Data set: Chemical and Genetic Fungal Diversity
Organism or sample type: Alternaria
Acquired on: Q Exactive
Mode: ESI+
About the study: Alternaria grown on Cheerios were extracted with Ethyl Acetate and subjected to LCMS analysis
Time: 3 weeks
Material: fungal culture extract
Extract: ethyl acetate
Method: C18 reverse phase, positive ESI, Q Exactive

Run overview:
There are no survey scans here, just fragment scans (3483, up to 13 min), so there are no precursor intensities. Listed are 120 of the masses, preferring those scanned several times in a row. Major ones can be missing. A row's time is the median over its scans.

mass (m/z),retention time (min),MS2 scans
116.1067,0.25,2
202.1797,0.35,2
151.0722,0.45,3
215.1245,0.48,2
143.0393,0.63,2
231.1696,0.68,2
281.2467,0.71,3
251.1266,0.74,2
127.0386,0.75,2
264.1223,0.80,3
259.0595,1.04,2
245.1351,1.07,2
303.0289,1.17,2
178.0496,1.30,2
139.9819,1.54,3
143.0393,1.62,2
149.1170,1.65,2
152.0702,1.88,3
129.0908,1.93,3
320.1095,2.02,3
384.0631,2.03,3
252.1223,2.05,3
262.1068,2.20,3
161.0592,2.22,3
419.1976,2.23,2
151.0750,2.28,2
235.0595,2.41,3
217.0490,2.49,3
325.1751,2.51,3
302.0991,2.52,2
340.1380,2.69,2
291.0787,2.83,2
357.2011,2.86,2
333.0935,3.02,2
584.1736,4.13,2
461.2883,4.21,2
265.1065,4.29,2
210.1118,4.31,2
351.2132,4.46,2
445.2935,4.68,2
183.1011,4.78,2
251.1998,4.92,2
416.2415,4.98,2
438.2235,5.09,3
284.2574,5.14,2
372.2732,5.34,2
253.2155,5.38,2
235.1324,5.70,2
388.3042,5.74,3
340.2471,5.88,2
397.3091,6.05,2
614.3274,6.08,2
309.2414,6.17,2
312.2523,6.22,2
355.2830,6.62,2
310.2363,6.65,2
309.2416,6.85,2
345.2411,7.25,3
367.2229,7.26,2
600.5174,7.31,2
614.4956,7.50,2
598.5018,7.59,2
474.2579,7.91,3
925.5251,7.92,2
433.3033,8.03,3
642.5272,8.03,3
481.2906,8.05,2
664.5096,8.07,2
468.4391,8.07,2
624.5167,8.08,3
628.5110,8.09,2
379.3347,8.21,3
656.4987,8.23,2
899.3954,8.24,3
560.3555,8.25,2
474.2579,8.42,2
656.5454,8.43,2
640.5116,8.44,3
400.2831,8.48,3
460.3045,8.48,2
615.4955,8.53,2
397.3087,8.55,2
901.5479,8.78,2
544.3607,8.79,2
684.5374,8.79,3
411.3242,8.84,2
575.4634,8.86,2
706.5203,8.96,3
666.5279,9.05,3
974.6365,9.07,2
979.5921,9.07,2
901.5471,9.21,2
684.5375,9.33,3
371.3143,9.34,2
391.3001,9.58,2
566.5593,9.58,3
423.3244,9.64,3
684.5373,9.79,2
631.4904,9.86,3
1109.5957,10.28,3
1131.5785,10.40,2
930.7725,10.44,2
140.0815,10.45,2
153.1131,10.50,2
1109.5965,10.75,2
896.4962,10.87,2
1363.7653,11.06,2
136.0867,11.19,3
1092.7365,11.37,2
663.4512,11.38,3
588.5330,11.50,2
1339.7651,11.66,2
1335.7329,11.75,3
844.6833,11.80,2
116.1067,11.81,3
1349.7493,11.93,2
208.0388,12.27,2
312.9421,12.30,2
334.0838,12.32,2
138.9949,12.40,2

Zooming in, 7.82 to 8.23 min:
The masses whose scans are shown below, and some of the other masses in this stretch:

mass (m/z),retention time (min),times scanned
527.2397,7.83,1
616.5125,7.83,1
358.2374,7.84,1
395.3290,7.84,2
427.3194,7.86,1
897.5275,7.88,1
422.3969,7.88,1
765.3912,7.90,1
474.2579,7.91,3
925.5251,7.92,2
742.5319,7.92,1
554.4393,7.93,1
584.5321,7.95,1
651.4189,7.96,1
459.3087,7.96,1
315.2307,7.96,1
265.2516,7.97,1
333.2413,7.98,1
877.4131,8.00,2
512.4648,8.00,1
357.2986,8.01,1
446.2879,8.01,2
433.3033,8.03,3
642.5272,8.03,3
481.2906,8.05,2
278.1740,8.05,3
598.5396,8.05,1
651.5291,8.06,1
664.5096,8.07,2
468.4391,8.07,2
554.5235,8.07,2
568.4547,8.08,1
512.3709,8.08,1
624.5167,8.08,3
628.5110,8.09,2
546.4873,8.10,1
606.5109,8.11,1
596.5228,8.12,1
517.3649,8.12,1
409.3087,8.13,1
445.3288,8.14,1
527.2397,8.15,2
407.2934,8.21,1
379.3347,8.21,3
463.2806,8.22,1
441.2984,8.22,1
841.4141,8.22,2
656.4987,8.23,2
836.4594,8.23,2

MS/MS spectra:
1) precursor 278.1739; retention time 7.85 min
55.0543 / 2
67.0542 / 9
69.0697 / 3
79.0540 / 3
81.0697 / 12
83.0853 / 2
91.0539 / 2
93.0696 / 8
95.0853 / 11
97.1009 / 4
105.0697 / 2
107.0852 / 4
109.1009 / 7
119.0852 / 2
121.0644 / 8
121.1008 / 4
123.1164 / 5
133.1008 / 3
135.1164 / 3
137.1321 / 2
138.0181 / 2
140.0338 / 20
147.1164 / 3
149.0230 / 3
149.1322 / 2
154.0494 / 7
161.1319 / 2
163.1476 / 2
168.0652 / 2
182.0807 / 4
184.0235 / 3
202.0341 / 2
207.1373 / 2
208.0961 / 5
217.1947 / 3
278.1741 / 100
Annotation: Likely formula C16H23NO3 ([M+H]+, ion C16H24NO3+).
Chance of each structure for C16H23NO3 [M+H]+: Cordypyridone B, C=CC1(C)CC(C)CC(C)C1c1c(O)ccn(O)c1=O: 0.17; CC1CC(C)C2c3c(ccn(O)c3=O)OC(C)C2(C)C1: 0.08; Asperpyridone A, COn1ccc2c(c1=O)C1C(C)CC(C)CC1C(C)O2: 0.04; Hypocrellutin A, CC1CC(C)C2c3c(ccn(O)c3=O)OC(C)(C1)C2C: 0.04; Methyl pyridoxatin, C=CC1CC(C)CC(C)C1c1c(O)ccn(OC)c1=O: 0.03; none of these: 0.64
Fragment ions: 55.0543: C4H7+; 67.0542: C5H7+; 69.0697: C5H9+; 79.0540: C6H7+ loss of C10H17NO3; 81.0697: C6H9+ loss of C10H15NO3; 83.0853: C6H11+ loss of C10H13NO3; 91.0539: C7H7+ loss of C9H17NO3; 93.0696: C7H9+ loss of C9H15NO3; 95.0853: C7H11+ loss of C9H13NO3; 97.1009: C7H13+ loss of C9H11NO3; 105.0697: C8H9+ loss of C8H15NO3; 107.0852: C8H11+ loss of C8H13NO3; 109.1009: C8H13+ loss of C8H11NO3; 119.0852: C9H11+ loss of C7H13NO3; 121.0644: C8H9O+ loss of C8H15NO2; 123.1164: C9H15+ loss of C7H9NO3; 133.1008: C10H13+ loss of C6H11NO3; 135.1164: C10H15+ loss of C6H9NO3; 137.1321: C10H17+ loss of C6H7NO3; 138.0181: C6H4NO3+ loss of C10H20; 140.0338: C6H6NO3+ loss of C10H18; 147.1164: C11H15+ loss of C5H9NO3; 149.0230: C8H5O3+ loss of C8H19N; 149.1322: C11H17+ loss of C5H7NO3; 154.0494: C7H8NO3+ loss of C9H16; 161.1319: C12H17+ loss of C4H7NO3; 163.1476: C12H19+ loss of C4H5NO3; 168.0652: C8H10NO3+ loss of C8H14; 182.0807: C9H12NO3+ loss of C7H12; 207.1373: C13H19O2+ loss of C3H5NO; 208.0961: C11H14NO3+ loss of C5H10; 278.1741: C16H24NO3+ precursor

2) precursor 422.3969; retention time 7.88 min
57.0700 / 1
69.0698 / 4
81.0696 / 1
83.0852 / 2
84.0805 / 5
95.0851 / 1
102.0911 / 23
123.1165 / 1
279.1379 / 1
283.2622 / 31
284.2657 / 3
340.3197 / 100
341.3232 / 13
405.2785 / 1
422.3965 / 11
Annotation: The ion is C27H52NO2+.
Fragment ions: 69.0698: C5H9+; 84.0805: C5H10N+; 102.0911: C5H12NO+; 283.2622: C18H35O2+ loss of C9H17N; 340.3197: C21H42NO2+ loss of C6H10; 422.3965: C27H52NO2+ precursor

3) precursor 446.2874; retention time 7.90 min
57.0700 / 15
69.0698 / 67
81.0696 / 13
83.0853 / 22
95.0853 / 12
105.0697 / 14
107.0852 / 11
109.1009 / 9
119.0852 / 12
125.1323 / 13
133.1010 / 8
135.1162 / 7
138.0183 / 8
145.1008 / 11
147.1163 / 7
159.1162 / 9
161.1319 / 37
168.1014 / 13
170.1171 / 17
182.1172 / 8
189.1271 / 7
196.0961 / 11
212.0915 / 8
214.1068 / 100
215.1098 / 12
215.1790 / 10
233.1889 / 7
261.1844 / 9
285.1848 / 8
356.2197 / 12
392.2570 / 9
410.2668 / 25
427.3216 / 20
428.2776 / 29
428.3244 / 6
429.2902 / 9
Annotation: Likely formula C26H39NO5 ([M+H]+, ion C26H40NO5+).
Fragment ions: 57.0700: C4H9+; 69.0698: C5H9+; 81.0696: C6H9+; 83.0853: C6H11+; 95.0853: C7H11+; 105.0697: C8H9+; 107.0852: C8H11+; 109.1009: C8H13+; 119.0852: C9H11+; 125.1323: C9H17+; 133.1010: C10H13+; 135.1162: C10H15+; 138.0183: C6H4NO3+; 145.1008: C11H13+; 147.1163: C11H15+; 159.1162: C12H15+; 161.1319: C12H17+; 168.1014: C9H14NO2+; 170.1171: C9H16NO2+; 182.1172: C10H16NO2+; 189.1271: C13H17O+; 196.0961: C10H14NO3+; 212.0915: C10H14NO4+; 214.1068: C10H16NO4+; 215.1790: C16H23+; 233.1889: C16H25O+; 261.1844: C17H25O2+ loss of C9H15NO3; 285.1848: C19H25O2+ loss of C7H15NO3; 392.2570: C26H34NO2+ loss of 3 H2O; 410.2668: C26H36NO3+ loss of 2 H2O; 428.2776: C26H38NO4+ loss of H2O

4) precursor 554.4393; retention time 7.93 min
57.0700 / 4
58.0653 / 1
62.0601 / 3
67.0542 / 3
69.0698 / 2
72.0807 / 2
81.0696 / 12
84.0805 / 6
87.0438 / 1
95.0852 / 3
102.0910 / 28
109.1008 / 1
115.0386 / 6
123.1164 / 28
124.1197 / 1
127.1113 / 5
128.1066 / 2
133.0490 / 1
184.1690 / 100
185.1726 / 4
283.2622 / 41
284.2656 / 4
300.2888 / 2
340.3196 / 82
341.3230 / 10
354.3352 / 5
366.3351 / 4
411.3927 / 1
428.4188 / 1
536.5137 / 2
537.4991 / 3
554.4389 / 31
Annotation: The ion is C32H60NO6+. Likely class: Fatty Acyls.
Fragment ions: 81.0696: C6H9+; 84.0805: C5H10N+; 102.0910: C5H12NO+; 115.0386: C5H7O3+; 123.1164: C9H15+; 127.1113: C8H15O+; 184.1690: C11H22NO+; 283.2622: C18H35O2+; 340.3196: C21H42NO2+; 354.3352: C22H44NO2+; 554.4389: C32H60NO6+ precursor

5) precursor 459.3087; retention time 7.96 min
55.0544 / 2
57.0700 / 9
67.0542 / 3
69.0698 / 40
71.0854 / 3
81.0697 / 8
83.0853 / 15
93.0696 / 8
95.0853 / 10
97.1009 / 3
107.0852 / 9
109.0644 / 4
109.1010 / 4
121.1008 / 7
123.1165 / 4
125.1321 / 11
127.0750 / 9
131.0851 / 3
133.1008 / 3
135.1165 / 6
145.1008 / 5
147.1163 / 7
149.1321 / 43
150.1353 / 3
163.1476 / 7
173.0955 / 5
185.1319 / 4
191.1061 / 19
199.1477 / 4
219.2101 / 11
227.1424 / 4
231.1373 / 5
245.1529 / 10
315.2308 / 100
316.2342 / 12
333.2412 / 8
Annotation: The ion is C28H43O5+. Likely class: Prenol lipids.
Fragment ions: 57.0700: C4H9+; 69.0698: C5H9+; 81.0697: C6H9+; 83.0853: C6H11+; 93.0696: C7H9+; 95.0853: C7H11+; 107.0852: C8H11+; 109.0644: C7H9O+; 125.1321: C9H17+; 127.0750: C7H11O2+; 135.1165: C10H15+; 145.1008: C11H13+; 147.1163: C11H15+; 149.1321: C11H17+; 163.1476: C12H19+; 173.0955: C12H13O+; 191.1061: C12H15O2+; 199.1477: C15H19+; 219.2101: C16H27+; 227.1424: C16H19O+; 231.1373: C15H19O2+; 245.1529: C16H21O2+; 315.2308: C21H31O2+ loss of C7H12O3; 333.2412: C21H33O3+ loss of C7H10O2

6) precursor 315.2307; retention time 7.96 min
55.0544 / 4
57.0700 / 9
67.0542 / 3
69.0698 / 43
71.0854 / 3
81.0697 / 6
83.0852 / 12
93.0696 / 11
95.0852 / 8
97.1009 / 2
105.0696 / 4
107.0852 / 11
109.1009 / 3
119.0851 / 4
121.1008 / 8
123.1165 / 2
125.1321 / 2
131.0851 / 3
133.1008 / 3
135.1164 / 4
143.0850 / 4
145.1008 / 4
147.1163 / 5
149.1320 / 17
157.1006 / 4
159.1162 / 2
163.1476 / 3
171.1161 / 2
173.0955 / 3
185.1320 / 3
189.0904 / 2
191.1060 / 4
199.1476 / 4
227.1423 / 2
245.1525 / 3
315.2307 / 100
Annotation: The ion is C21H31O2+.
Fragment ions: 55.0544: C4H7+; 57.0700: C4H9+; 67.0542: C5H7+; 69.0698: C5H9+; 71.0854: C5H11+; 81.0697: C6H9+; 83.0852: C6H11+; 93.0696: C7H9+; 95.0852: C7H11+; 97.1009: C7H13+; 105.0696: C8H9+; 107.0852: C8H11+; 109.1009: C8H13+; 119.0851: C9H11+ loss of C12H20O2; 123.1165: C9H15+ loss of C12H16O2; 125.1321: C9H17+ loss of C12H14O2; 131.0851: C10H11+ loss of C11H20O2; 133.1008: C10H13+ loss of C11H18O2; 135.1164: C10H15+ loss of C11H16O2; 143.0850: C11H11+ loss of C10H20O2; 145.1008: C11H13+ loss of C10H18O2; 147.1163: C11H15+ loss of C10H16O2; 149.1320: C11H17+ loss of C10H14O2; 157.1006: C12H13+ loss of C9H18O2; 159.1162: C12H15+ loss of C9H16O2; 163.1476: C12H19+ loss of C9H12O2; 171.1161: C13H15+ loss of C8H16O2; 173.0955: C12H13O+ loss of C9H18O; 185.1320: C14H17+ loss of C7H14O2; 189.0904: C12H13O2+ loss of C9H18; 191.1060: C12H15O2+ loss of C9H16; 199.1476: C15H19+ loss of C6H12O2; 227.1423: C16H19O+ loss of C5H12O; 245.1525: C16H21O2+ loss of C5H10; 315.2307: C21H31O2+ precursor

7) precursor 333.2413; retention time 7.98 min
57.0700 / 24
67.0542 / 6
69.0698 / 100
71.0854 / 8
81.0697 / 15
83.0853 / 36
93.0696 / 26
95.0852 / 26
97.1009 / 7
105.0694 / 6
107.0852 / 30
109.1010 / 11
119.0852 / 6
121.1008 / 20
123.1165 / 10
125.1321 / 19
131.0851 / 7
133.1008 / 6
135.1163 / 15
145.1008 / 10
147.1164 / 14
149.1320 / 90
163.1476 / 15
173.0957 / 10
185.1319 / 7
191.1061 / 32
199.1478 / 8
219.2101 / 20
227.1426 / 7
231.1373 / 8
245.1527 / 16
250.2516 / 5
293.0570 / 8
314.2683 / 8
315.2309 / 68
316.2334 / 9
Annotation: Likely formula C21H32O3 ([M+H]+, ion C21H33O3+). Likely class: Prenol lipids.
Chance of each structure for C21H32O3 [M+H]+: Demethylincisterol A3, CC(C)C(C)C=CC(C)C1CCC2C3=CC(=O)OC3(O)CCC21C: 0.33; Camphosterol A, CC(C=CC(C)C1CCC2C3=CC(=O)OC3CCC21C)C(C)CO: 0.12; Fusariumin C, CCC(C)C(C)C=CC(C)C1CCC2=C(C(=O)O)C(=O)CCC21C: 0.05; Fusosteride A, CC(C)C(C)C=CC(C)C1CCC2=C(CC(=O)O)C(=O)CCC21C: 0.05; none of these: 0.45
Fragment ions: 57.0700: C4H9+; 67.0542: C5H7+; 69.0698: C5H9+; 71.0854: C5H11+; 81.0697: C6H9+; 83.0853: C6H11+; 93.0696: C7H9+; 95.0852: C7H11+; 97.1009: C7H13+; 105.0694: C8H9+; 107.0852: C8H11+; 109.1010: C8H13+; 119.0852: C9H11+; 123.1165: C9H15+; 125.1321: C9H17+; 131.0851: C10H11+; 133.1008: C10H13+; 135.1163: C10H15+ loss of C11H18O3; 145.1008: C11H13+ loss of C10H20O3; 147.1164: C11H15+ loss of C10H18O3; 149.1320: C11H17+ loss of C10H16O3; 163.1476: C12H19+ loss of C9H14O3; 173.0957: C12H13O+ loss of C9H20O2; 185.1319: C14H17+ loss of C7H16O3; 191.1061: C12H15O2+ loss of C9H18O; 199.1478: C15H19+ loss of C6H14O3; 219.2101: C16H27+ loss of C5H6O3; 231.1373: C15H19O2+ loss of C6H14O; 245.1527: C16H21O2+ loss of C5H12O; 315.2309: C21H31O2+ loss of H2O

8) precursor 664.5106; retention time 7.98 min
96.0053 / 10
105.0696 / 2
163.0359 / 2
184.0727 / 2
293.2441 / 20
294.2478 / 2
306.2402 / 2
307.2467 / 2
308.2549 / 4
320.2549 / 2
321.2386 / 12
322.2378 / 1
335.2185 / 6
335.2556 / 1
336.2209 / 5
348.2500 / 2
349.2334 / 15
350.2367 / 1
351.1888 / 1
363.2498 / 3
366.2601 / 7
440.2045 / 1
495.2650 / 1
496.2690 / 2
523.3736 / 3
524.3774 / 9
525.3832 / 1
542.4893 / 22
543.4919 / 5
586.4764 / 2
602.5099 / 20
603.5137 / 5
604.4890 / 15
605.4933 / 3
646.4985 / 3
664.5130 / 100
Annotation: Best ion formula, uncertain: C37H71NNaO7+. This ion alone may not settle the call.
Fragment ions: 96.0053: C2H3NNaO2+; 105.0696: C8H9+; 163.0359: C7H8NaO3+; 293.2441: C17H34NaO2+; 306.2402: C17H33NNaO2+; 307.2467: C16H35O5+; 308.2549: C17H35NNaO2+; 320.2549: C18H35NNaO2+; 321.2386: C18H34NaO3+; 322.2378: C19H32NO3+; 335.2185: C18H32NaO4+; 335.2556: C19H36NaO3+; 348.2500: C19H35NNaO3+; 349.2334: C19H34NaO4+; 363.2498: C20H36NaO4+; 366.2601: C19H37NNaO4+; 542.4893: C34H65NNaO2+ loss of C3H6O5; 602.5099: C36H69NNaO4+ loss of CH2O3; 604.4890: C35H67NNaO5+ loss of C2H4O2; 646.4985: C37H69NNaO6+ loss of H2O; 664.5130: C37H71NNaO7+ precursor

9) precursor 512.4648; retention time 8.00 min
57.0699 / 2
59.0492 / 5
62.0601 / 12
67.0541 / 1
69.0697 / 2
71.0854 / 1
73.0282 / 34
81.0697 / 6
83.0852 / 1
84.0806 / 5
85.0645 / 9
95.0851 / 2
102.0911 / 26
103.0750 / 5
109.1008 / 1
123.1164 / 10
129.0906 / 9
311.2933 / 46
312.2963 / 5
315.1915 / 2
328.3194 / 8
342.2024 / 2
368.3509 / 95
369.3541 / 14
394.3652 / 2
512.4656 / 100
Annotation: The ion is C31H62NO4+. Likely class: Fatty Acyls.
Fragment ions: 59.0492: C3H7O+; 62.0601: C2H8NO+; 73.0282: C3H5O2+; 81.0697: C6H9+; 84.0806: C5H10N+; 85.0645: C5H9O+; 102.0911: C5H12NO+; 103.0750: C5H11O2+; 123.1164: C9H15+; 129.0906: C7H13O2+; 311.2933: C20H39O2+; 328.3194: C20H42NO2+ loss of C11H20O2; 368.3509: C23H46NO2+ loss of C8H16O2; 512.4656: C31H62NO4+ precursor

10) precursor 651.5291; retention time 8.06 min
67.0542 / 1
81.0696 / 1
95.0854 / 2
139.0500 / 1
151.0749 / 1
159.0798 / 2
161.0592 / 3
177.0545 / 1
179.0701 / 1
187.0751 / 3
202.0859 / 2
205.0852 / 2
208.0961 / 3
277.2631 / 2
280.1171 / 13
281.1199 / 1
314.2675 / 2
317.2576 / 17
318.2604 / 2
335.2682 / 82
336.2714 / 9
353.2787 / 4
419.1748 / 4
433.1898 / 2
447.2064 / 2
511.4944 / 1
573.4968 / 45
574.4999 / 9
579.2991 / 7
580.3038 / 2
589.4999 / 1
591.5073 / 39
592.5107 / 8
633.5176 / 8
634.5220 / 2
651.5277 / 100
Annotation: Best ion formula, uncertain: C38H71N2O6+.
Fragment ions: 161.0592: C10H9O2+; 187.0751: C12H11O2+; 280.1171: C14H18NO5+; 317.2576: C20H33N2O+; 335.2682: C20H35N2O2+; 353.2787: C20H37N2O3+; 573.4968: C36H65N2O3+ loss of C2H6O3; 591.5073: C36H67N2O4+ loss of C2H4O2; 633.5176: C38H69N2O5+ loss of H2O; 651.5277: C38H71N2O6+ precursor

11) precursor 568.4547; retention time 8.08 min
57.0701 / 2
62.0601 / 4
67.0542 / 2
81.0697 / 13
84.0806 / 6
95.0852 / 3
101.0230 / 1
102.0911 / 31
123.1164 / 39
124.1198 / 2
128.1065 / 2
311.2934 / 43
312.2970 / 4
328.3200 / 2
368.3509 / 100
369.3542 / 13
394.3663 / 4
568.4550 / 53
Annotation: Likely formula C33H61NO6 ([M+H]+, ion C33H62NO6+). Likely class: Fatty Acyls.
Chance of each structure for C33H61NO6 [M+H]+: CCCCCCCCCCCCCCCCCC(=O)OCCN1C(C)(C)CC(OC(=O)CCC(=O)O)CC1(C)C (in silico): 0.22; none of these: 0.78
Fragment ions: 62.0601: C2H8NO+; 81.0697: C6H9+; 84.0806: C5H10N+; 102.0911: C5H12NO+; 123.1164: C9H15+; 311.2934: C20H39O2+; 368.3509: C23H46NO2+; 394.3663: C25H48NO2+ loss of C8H14O4; 568.4550: C33H62NO6+ precursor

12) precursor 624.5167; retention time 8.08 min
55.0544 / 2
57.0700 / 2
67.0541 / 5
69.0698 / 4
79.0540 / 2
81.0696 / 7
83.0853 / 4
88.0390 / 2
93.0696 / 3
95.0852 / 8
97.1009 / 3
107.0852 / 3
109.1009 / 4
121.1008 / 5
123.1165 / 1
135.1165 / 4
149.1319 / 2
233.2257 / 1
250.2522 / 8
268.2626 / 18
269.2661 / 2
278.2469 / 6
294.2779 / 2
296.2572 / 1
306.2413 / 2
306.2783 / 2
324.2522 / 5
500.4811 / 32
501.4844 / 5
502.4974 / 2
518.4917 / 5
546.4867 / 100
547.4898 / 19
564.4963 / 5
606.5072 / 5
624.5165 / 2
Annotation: The ion is C37H70NO6+.
Fragment ions: 67.0541: C5H7+; 69.0698: C5H9+; 81.0696: C6H9+; 95.0852: C7H11+; 250.2522: C17H32N+; 268.2626: C17H34NO+; 278.2469: C18H32NO+; 324.2522: C19H34NO3+; 500.4811: C34H62NO+ loss of C3H8O5; 518.4917: C34H64NO2+ loss of C3H6O4; 546.4867: C35H64NO3+ loss of C2H6O3; 564.4963: C35H66NO4+ loss of C2H4O2; 606.5072: C37H68NO5+ loss of H2O; 624.5165: C37H70NO6+ precursor

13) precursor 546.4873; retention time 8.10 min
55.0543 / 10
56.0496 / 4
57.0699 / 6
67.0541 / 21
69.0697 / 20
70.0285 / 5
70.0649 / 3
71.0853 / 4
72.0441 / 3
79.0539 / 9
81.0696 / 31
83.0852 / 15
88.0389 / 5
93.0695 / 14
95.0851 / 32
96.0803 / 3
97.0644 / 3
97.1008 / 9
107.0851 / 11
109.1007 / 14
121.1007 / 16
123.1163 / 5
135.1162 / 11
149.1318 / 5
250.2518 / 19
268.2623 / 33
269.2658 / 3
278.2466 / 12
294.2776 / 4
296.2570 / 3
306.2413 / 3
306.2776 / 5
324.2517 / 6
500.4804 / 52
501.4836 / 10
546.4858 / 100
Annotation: Precursor ion composition C35H64NO3+; no structure assigned.
Fragment ions: 55.0543: C4H7+; 56.0496: C3H6N+; 57.0699: C4H9+; 67.0541: C5H7+; 69.0697: C5H9+; 70.0285: C3H4NO+; 70.0649: C4H8N+; 71.0853: C5H11+; 72.0441: C3H6NO+; 79.0539: C6H7+; 81.0696: C6H9+; 83.0852: C6H11+; 88.0389: C3H6NO2+; 93.0695: C7H9+; 95.0851: C7H11+; 96.0803: C6H10N+; 97.0644: C6H9O+; 97.1008: C7H13+; 107.0851: C8H11+; 109.1007: C8H13+; 123.1163: C9H15+; 135.1162: C10H15+; 149.1318: C11H17+; 250.2518: C17H32N+; 268.2623: C17H34NO+; 278.2466: C18H32NO+; 294.2776: C19H36NO+; 296.2570: C18H34NO2+; 306.2413: C19H32NO2+; 306.2776: C20H36NO+; 324.2517: C19H34NO3+; 500.4804: C34H62NO+ loss of CH2O2; 546.4858: C35H64NO3+ precursor

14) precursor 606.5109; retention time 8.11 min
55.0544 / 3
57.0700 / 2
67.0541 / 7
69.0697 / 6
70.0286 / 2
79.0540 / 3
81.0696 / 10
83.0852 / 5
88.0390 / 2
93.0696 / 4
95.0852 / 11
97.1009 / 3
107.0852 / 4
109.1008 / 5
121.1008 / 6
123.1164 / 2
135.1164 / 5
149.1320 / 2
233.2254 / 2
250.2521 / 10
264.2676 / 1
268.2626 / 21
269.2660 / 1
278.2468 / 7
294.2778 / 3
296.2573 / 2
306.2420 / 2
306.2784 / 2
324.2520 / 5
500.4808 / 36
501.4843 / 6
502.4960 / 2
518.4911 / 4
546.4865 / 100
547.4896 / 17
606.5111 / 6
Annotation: Fragments with one fitting formula: 109.1008 C8H13+, 95.0852 C7H11+, 81.0696 C6H9+, 69.0697 C5H9+, 67.0541 C5H7+.

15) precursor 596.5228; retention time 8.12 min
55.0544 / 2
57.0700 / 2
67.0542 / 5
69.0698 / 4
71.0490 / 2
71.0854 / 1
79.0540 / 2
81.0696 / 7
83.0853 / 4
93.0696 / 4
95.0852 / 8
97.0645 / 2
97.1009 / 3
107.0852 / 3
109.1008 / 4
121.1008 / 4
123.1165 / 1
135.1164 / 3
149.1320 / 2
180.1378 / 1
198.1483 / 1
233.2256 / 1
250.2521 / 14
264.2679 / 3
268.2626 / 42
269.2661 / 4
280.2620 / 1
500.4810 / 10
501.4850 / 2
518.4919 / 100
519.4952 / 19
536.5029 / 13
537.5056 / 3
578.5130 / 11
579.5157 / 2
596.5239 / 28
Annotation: The ion is C36H70NO5+.
Fragment ions: 67.0542: C5H7+; 69.0698: C5H9+; 81.0696: C6H9+; 95.0852: C7H11+; 250.2521: C17H32N+; 268.2626: C17H34NO+; 500.4810: C34H62NO+; 518.4919: C34H64NO2+ loss of C2H6O3; 536.5029: C34H66NO3+ loss of C2H4O2; 578.5130: C36H68NO4+ loss of H2O; 596.5239: C36H70NO5+ precursor

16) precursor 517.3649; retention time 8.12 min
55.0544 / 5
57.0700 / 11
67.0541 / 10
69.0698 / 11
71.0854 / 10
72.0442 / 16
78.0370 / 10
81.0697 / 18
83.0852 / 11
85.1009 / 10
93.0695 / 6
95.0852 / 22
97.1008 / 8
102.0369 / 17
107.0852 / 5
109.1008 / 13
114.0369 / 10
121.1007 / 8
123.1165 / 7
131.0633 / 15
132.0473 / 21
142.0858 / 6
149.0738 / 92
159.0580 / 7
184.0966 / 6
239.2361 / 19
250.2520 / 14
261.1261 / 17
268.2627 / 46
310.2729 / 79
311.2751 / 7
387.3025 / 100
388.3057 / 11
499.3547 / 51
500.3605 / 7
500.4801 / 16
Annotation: Likely formula C27H52N2O5S ([M+H]+, ion C27H53N2O5S+). Likely class: Fatty Acyls.
Chance of each structure for C27H52N2O5S [M+H]+: CCCCCCCCCCCCCCCC(=O)SCCNC(=O)CCNC(=O)C(O)C(C)(C)CO (in silico): 0.14; CC(C)CCCCCCCCCCCCC(=O)SCCNC(=O)CCNC(=O)C(O)C(C)(C)CO (in silico): 0.03; none of these: 0.83
Fragment ions: 55.0544: C4H7+; 57.0700: C4H9+; 67.0541: C5H7+; 69.0698: C5H9+; 71.0854: C5H11+; 72.0442: C3H6NO+; 78.0370: C2H8NS+; 81.0697: C6H9+; 83.0852: C6H11+; 85.1009: C6H13+; 93.0695: C7H9+; 95.0852: C7H11+; 97.1008: C7H13+; 102.0369: C4H8NS+; 107.0852: C8H11+; 109.1008: C8H13+; 114.0369: C5H8NS+; 123.1165: C9H15+; 131.0633: C5H11N2S+; 132.0473: C5H10NOS+; 142.0858: C7H12NO2+; 149.0738: C5H13N2OS+; 159.0580: C6H11N2OS+; 184.0966: C9H14NO3+; 239.2361: C16H31O+; 250.2520: C17H32N+; 268.2627: C17H34NO+; 310.2729: C19H36NO2+; 387.3025: C21H43N2O2S+ loss of C6H10O3; 499.3547: C27H51N2O4S+ loss of H2O

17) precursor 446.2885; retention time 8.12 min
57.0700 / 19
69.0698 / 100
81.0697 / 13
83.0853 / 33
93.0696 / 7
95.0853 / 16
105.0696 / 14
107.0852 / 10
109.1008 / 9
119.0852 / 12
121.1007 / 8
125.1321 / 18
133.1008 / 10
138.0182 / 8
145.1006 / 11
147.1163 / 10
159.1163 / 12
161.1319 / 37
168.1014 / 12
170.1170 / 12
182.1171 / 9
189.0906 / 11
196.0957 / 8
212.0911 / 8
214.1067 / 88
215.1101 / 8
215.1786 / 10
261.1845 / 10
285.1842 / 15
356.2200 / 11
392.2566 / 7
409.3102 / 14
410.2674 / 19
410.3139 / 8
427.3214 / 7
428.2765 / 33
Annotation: The ion is C26H40NO5+.
Fragment ions: 57.0700: C4H9+; 69.0698: C5H9+; 81.0697: C6H9+; 83.0853: C6H11+; 93.0696: C7H9+; 95.0853: C7H11+; 105.0696: C8H9+; 107.0852: C8H11+; 109.1008: C8H13+; 119.0852: C9H11+; 125.1321: C9H17+; 133.1008: C10H13+; 138.0182: C6H4NO3+; 145.1006: C11H13+; 147.1163: C11H15+; 159.1163: C12H15+; 161.1319: C12H17+; 168.1014: C9H14NO2+; 170.1170: C9H16NO2+; 182.1171: C10H16NO2+; 189.0906: C12H13O2+; 196.0957: C10H14NO3+; 212.0911: C10H14NO4+; 214.1067: C10H16NO4+; 215.1786: C16H23+; 261.1845: C17H25O2+ loss of C9H15NO3; 285.1842: C19H25O2+ loss of C7H15NO3; 356.2200: C22H30NO3+ loss of C4H10O2; 392.2566: C26H34NO2+ loss of 3 H2O; 410.2674: C26H36NO3+ loss of 2 H2O

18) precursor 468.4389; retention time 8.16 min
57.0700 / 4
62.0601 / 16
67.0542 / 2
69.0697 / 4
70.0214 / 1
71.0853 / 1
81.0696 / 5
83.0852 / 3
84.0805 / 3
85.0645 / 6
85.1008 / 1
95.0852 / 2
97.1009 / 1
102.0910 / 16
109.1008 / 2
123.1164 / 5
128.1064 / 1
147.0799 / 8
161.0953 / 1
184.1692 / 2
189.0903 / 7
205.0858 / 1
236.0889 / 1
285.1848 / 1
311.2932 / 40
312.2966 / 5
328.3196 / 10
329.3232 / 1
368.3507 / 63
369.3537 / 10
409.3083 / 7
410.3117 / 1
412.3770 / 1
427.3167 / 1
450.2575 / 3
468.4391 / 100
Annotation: Likely formula C29H57NO3 ([M+H]+, ion C29H58NO3+).
Chance of each structure for C29H57NO3 [M+H]+: CCCCCCCCCCCCCCCCCC(=O)OCCN1C(C)(C)CC(O)CC1(C)C: 0.49; none of these: 0.51
Fragment ions: 57.0700: C4H9+; 62.0601: C2H8NO+; 69.0697: C5H9+; 81.0696: C6H9+; 83.0852: C6H11+; 84.0805: C5H10N+; 85.0645: C5H9O+; 102.0910: C5H12NO+; 123.1164: C9H15+; 147.0799: C10H11O+; 311.2932: C20H39O2+ loss of C9H19NO; 328.3196: C20H42NO2+ loss of C9H16O; 368.3507: C23H46NO2+ loss of C6H12O; 468.4391: C29H58NO3+ precursor

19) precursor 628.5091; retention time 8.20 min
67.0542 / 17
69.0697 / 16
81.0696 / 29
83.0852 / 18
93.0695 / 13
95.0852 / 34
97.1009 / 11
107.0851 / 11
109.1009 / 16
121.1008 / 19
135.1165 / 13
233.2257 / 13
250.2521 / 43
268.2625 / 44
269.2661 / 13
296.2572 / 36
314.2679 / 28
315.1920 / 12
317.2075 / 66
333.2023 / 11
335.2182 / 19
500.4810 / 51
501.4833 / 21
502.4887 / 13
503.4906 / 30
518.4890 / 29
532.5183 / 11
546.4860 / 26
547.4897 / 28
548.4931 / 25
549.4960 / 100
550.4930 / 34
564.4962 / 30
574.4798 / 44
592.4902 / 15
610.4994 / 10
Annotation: Precursor loses H2O to 610.4994. Fragments with one fitting formula: 135.1165 C10H15+, 109.1009 C8H13+, 107.0851 C8H11+, 97.1009 C7H13+, 95.0852 C7H11+, 93.0695 C7H9+, 83.0852 C6H11+, 81.0696 C6H9+, 69.0697 C5H9+, 67.0542 C5H7+.

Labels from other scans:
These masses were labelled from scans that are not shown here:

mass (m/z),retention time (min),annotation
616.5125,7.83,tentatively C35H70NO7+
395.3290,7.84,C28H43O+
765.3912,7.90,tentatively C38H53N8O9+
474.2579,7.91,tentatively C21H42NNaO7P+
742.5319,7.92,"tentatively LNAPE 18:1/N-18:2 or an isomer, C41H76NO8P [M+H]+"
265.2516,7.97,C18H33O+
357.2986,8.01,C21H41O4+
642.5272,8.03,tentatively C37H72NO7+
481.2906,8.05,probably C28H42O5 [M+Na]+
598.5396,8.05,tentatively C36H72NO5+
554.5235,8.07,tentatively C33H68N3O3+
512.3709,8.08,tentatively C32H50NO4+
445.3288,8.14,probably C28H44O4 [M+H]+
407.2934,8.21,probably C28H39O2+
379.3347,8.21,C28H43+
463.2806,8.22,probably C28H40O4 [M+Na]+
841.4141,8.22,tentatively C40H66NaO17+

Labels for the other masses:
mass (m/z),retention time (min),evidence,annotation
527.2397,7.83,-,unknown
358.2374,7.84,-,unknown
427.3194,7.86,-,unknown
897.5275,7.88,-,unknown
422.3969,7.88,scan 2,C27H52NO2+
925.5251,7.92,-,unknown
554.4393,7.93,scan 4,C32H60NO6+
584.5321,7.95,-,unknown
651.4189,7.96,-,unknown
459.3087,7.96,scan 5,C28H43O5+
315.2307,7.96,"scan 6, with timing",probably [M+H-H2O]+ of the molecule that gives 333.2413 (C21H32O3)
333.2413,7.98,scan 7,probably C21H32O3 [M+H]+
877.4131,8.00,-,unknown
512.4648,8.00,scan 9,C31H62NO4+
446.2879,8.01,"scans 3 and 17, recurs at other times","probably C26H39NO5 [M+H]+ (perhaps background, or a peak's tail)"
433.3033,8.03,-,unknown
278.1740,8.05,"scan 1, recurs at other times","probably C16H23NO3 [M+H]+ (perhaps background, or a peak's tail)"
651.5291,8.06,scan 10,tentatively C38H71N2O6+
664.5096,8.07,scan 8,tentatively C37H71NNaO7+
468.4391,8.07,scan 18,probably C29H57NO3 [M+H]+
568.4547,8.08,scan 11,probably C33H61NO6 [M+H]+
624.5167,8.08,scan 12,C37H70NO6+
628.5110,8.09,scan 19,unknown
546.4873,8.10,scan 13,C35H64NO3+
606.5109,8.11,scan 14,unknown
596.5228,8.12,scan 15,C36H70NO5+
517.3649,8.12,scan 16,probably C27H52N2O5S [M+H]+
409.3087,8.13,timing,probably [M+H-2H2O]+ of the molecule that gives 445.3288 (C28H44O4)
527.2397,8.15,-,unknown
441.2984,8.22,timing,probably [M+H]+ of the molecule that gives 463.2806 (C28H40O4)
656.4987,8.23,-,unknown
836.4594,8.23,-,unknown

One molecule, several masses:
- At 7.98 min, 2 masses probably come from one molecule, C21H32O3: 333.2413 [M+H]+ and 315.2307 [M+H-H2O]+.
- At 8.14 min, 2 masses probably come from one molecule, C28H44O4: 445.3288 [M+H]+ and 409.3087 [M+H-2H2O]+.
- At 8.22 min, 2 masses probably come from one molecule, C28H40O4: 463.2806 [M+Na]+ and 441.2984 [M+H]+.